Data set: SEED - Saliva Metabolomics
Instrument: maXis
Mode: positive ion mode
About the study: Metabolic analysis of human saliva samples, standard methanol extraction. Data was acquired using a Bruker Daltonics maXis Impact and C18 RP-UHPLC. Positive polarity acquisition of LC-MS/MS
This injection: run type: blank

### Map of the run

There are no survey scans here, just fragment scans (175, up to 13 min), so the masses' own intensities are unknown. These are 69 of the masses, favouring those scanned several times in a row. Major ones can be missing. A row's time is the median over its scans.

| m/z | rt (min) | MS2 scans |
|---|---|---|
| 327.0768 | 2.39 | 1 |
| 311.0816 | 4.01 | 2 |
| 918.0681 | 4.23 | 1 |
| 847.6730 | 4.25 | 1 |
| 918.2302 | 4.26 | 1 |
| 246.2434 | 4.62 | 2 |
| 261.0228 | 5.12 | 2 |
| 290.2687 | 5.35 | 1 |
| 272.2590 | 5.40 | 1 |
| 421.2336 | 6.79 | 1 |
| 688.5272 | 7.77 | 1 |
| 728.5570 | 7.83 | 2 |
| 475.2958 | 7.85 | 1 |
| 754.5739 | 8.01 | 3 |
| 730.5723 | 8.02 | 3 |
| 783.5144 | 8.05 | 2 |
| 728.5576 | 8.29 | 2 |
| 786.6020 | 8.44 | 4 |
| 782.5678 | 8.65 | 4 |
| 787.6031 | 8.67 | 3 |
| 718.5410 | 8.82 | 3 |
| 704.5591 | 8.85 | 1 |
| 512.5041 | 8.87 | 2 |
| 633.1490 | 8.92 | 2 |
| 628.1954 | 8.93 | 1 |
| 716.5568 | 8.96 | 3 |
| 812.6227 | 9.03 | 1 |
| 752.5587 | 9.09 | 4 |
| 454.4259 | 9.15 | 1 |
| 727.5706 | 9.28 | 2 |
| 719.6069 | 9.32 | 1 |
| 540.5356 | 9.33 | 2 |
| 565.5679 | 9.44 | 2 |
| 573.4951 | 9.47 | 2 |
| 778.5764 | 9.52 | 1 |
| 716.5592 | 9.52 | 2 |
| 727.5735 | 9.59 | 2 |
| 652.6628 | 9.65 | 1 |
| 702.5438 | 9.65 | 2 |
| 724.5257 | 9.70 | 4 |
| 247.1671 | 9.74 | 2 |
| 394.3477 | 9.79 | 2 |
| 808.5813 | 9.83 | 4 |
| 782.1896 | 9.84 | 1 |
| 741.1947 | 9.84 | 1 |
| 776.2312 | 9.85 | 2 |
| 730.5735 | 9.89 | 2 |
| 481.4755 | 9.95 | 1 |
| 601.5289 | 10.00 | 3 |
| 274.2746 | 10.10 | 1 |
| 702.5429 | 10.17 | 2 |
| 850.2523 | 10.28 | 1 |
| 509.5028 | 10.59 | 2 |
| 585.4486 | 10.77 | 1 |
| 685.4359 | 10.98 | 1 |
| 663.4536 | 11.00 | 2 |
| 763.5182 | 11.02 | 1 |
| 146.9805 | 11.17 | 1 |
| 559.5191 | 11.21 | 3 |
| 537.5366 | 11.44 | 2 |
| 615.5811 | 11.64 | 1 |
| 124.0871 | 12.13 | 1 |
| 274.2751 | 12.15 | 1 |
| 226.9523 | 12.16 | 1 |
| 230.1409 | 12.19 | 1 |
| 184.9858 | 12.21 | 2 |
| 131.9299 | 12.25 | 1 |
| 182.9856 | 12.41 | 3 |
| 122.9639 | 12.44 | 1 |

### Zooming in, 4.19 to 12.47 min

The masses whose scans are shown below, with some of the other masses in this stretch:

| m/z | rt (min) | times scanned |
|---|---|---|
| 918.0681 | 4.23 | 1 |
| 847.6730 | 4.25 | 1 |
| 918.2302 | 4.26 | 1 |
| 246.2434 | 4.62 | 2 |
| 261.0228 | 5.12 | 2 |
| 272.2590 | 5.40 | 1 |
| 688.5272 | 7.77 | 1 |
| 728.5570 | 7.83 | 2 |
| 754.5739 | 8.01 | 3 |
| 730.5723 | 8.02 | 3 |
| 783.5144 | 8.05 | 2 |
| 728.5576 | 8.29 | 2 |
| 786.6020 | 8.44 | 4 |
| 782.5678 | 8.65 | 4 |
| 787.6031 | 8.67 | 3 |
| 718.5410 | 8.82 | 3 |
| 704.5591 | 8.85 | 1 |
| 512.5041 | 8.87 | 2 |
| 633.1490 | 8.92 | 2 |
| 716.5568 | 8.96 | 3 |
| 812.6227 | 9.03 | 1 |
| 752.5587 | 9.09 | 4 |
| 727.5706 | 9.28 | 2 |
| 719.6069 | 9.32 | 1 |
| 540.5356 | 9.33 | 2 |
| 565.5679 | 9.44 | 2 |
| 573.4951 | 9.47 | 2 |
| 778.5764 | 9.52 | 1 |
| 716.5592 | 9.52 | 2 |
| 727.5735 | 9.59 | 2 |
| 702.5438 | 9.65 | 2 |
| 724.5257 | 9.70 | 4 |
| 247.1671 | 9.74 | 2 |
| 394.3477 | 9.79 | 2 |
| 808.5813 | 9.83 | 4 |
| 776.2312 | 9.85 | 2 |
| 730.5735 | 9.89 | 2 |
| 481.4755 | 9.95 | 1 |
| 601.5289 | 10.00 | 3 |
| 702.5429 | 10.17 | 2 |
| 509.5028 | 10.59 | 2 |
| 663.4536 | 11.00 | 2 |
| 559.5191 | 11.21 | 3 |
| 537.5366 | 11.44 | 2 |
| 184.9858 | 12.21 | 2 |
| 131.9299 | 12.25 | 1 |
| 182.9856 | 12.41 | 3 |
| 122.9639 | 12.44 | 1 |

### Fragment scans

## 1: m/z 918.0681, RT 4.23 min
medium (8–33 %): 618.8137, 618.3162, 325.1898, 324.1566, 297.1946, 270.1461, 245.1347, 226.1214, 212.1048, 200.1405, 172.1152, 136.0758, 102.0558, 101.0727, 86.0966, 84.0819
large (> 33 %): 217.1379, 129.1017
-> No confident formula. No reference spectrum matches.

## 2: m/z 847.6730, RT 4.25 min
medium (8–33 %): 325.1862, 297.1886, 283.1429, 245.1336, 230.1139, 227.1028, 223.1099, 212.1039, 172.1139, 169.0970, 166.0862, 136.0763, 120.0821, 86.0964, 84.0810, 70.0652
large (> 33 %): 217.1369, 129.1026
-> No confident formula. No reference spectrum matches.

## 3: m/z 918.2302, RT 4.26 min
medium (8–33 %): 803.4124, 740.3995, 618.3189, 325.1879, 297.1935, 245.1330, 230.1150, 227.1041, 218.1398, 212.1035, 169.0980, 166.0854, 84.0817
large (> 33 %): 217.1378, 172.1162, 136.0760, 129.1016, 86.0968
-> No confident formula. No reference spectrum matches.

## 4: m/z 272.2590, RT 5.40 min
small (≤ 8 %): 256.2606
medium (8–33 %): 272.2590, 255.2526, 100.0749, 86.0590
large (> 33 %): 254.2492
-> C16H34NO2+; most likely C16H33NO2 as [M+H]+. No structure assigned. (p = 0.81).
Possible structures for C16H33NO2 [M+H]+ (probability):
- CCCCCCCCCCCCN1CCOC(O)C1 (in silico) 0.11
- other 0.89
Peak formulas, by exact mass:
- 272.2590: C16H34NO2+ (precursor)
- 254.2492: C16H32NO+ (H2O lost)
- 100.0749: C5H10NO+
- 86.0590: C4H8NO+

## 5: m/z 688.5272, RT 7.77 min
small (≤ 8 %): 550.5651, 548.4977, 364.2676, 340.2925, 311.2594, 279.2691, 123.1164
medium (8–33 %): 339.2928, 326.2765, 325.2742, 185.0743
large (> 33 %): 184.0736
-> [M+H]+ of PC O-30:2, C38H74NO7P (rule-based lipid annotation).
Peak formulas, by exact mass:
- 325.2742: C20H37O3+
- 311.2594: C19H35O3+
- 279.2691: C19H35O+
- 123.1164: C9H15+

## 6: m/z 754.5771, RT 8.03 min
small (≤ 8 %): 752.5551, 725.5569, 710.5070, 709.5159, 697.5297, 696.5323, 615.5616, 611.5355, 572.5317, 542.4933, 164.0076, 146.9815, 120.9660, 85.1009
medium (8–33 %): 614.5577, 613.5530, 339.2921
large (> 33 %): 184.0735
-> The ion is C43H81NO7P+. (p = 0.97).
Peak formulas, by exact mass:
- 709.5159: C41H74O7P+ (C2H7N lost)
- 696.5323: C40H75NO6P+ (C3H6O lost)
- 613.5530: C41H73O3+
- 542.4933: C36H64NO2+
- 339.2921: C21H39O3+
- 85.1009: C6H13+

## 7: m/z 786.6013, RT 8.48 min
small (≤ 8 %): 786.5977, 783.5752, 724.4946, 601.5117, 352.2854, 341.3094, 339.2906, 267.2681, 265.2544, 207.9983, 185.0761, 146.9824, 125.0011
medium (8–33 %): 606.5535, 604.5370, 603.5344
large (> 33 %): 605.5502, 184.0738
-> The ion is C44H85NO8P+. (p = 0.98). Likely class: Glycerophospholipids.
Peak formulas, by exact mass:
- 786.5977: C44H85NO8P+ (precursor)
- 605.5502: C39H73O4+
- 603.5344: C39H71O4+

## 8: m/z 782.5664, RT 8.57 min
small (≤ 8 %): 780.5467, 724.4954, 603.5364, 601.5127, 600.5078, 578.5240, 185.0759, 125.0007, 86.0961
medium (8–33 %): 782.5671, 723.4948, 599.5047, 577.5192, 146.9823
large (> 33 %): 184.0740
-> The ion is C42H82NNaO8P+. (p = 0.97).
Peak formulas, by exact mass:
- 782.5671: C42H82NNaO8P+ (precursor)
- 724.4954: C38H72NNaO8P+ (C4H10 lost)
- 723.4948: C39H73NaO8P+ (C3H9N lost)
- 146.9823: C2H5NaO4P+

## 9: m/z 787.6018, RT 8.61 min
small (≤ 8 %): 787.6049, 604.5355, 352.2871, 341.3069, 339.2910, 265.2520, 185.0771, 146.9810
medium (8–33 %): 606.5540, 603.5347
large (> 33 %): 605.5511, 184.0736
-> Ion formula probably C44H85NO8P+. (p = 0.88) Likely class: Glycerophospholipids. What was isolated is the M+1 isotope of that ion.

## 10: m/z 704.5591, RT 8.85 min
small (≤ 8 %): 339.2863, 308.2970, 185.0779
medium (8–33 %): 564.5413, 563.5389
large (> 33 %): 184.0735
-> Ion formula probably C39H79NO7P+. (p = 0.87).
Peak formulas, by exact mass:
- 563.5389: C37H71O3+

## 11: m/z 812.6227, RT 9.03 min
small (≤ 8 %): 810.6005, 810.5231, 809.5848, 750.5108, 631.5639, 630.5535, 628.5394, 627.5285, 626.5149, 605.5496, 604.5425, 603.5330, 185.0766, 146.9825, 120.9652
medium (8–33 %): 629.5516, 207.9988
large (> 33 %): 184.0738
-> C46H87NO8P+; most likely C46H86NO8P as [M+H]+. No structure assigned. (p = 0.74).
Peak formulas, by exact mass:
- 629.5516: C41H73O4+

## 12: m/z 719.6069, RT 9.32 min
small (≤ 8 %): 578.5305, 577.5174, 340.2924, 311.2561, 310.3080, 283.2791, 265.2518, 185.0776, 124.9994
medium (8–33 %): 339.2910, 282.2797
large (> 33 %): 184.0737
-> SM 35:0;O2, C40H83N2O6P, [M+H]+; sphingomyelin by its class-specific fragments.
Peak formulas, by exact mass:
- 282.2797: C18H36NO+

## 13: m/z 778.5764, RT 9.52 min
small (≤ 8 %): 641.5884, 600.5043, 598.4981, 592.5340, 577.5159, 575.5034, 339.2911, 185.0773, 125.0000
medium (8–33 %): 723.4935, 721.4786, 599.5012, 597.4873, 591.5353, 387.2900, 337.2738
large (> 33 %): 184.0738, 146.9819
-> C45H81NO7P+; most likely C45H80NO7P as [M+H]+. No structure assigned. (p = 0.70).
Peak formulas, by exact mass:
- 592.5340: C37H70NO4+
- 591.5353: C38H71O4+
- 575.5034: C37H67O4+
- 387.2900: C25H39O3+
- 337.2738: C21H37O3+

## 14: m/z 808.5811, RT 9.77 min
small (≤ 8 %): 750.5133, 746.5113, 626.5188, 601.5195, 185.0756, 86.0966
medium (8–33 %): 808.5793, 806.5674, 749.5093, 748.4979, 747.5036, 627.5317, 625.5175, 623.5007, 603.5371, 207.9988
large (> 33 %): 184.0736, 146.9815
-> Losses from the precursor: C3H9N to 749.5093. No confident formula. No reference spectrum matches.

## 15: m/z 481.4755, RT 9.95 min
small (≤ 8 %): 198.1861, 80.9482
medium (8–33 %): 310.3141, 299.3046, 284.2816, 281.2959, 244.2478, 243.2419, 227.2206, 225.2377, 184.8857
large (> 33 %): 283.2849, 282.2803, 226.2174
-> C30H61N2O2+; most likely C30H60N2O2 as [M+H]+. No structure assigned. (p = 0.97).
Possible structures for C30H60N2O2 [M+H]+ (probability):
- CCCCCCCCCCCCCCCC(=O)NCCNC(=O)CCCCCCCCCCC (in silico) 0.18
- other 0.82
Peak formulas, by exact mass:
- 310.3141: C20H40NO+
- 299.3046: C18H39N2O+
- 282.2803: C18H36NO+
- 281.2959: C18H37N2+
- 243.2419: C14H31N2O+
- 226.2174: C14H28NO+
- 198.1861: C12H24NO+

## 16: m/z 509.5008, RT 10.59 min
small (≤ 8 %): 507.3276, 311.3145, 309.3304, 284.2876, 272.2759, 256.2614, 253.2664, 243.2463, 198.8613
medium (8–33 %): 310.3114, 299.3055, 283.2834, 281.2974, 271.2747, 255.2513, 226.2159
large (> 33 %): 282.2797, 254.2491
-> [M+H]+ of C32H64N2O2; a weak lead is N-[2-(tetradecanoylamino)ethyl]hexadecanamide, CCCCCCCCCCCCCCCC(=O)NCCNC(=O)CCCCCCCCCCCCC or something close to it. (p = 0.50).
Peak formulas, by exact mass:
- 310.3114: C20H40NO+
- 299.3055: C18H39N2O+
- 282.2797: C18H36NO+
- 281.2974: C18H37N2+
- 271.2747: C16H35N2O+
- 254.2491: C16H32NO+
- 253.2664: C16H33N2+
- 226.2159: C14H28NO+

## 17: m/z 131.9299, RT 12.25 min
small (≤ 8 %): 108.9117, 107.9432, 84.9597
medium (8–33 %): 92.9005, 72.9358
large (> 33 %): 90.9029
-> Likely inorganic or metal-containing ion. (p = 0.80)

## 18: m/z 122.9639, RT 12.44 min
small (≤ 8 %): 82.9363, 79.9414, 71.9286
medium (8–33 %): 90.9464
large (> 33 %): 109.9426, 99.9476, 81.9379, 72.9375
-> Likely inorganic or metal-containing ion. (p = 0.80)

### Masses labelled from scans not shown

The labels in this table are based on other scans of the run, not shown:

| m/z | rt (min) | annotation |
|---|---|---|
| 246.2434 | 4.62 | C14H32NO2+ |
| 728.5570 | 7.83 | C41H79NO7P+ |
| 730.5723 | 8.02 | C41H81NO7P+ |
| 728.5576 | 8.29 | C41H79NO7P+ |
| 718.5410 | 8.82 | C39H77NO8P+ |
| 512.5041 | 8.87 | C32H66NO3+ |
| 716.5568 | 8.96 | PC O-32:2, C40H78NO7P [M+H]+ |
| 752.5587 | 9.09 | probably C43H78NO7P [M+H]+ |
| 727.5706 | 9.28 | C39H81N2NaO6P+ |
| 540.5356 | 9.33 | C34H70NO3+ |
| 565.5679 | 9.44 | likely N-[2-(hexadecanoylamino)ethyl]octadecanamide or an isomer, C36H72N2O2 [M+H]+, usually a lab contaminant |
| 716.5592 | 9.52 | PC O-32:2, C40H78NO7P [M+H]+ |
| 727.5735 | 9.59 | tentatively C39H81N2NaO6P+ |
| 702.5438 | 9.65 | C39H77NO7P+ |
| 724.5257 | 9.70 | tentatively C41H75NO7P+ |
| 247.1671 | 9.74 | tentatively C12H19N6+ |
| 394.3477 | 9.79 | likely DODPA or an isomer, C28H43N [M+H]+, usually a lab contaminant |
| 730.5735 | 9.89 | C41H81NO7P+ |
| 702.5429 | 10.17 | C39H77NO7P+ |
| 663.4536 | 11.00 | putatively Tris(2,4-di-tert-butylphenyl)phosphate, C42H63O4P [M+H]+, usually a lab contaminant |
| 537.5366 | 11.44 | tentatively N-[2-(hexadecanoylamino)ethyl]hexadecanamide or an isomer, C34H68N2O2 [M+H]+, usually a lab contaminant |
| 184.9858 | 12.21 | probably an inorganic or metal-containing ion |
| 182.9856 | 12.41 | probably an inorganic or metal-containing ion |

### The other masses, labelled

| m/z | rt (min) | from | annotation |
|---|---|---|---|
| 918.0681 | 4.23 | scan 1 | unknown |
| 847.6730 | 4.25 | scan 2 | unknown |
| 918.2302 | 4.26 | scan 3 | unknown |
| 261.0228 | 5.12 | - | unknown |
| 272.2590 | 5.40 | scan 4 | probably C16H33NO2 [M+H]+ |
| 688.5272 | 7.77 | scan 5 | PC O-30:2, C38H74NO7P [M+H]+ |
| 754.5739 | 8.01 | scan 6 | C43H81NO7P+ |
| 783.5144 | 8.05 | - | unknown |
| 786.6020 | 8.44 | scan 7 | C44H85NO8P+ |
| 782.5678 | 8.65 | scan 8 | C42H82NNaO8P+ |
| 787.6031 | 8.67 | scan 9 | perhaps an isotope peak of C44H85NO8P+ |
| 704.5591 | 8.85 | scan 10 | tentatively C39H79NO7P+ |
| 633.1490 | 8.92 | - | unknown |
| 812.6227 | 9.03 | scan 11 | probably C46H86NO8P [M+H]+ |
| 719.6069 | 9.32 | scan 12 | SM 35:0;O2, C40H83N2O6P [M+H]+ |
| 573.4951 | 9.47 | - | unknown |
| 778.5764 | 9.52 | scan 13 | probably C45H80NO7P [M+H]+ |
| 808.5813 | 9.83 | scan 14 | unknown |
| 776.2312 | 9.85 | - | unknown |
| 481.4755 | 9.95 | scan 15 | probably C30H60N2O2 [M+H]+ |
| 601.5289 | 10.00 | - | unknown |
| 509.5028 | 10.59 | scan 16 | tentatively N-[2-(tetradecanoylamino)ethyl]hexadecanamide or an isomer, C32H64N2O2 [M+H]+, usually a lab contaminant |
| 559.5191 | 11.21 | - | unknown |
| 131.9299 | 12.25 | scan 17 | probably an inorganic or metal-containing ion |
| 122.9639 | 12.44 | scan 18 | probably an inorganic or metal-containing ion |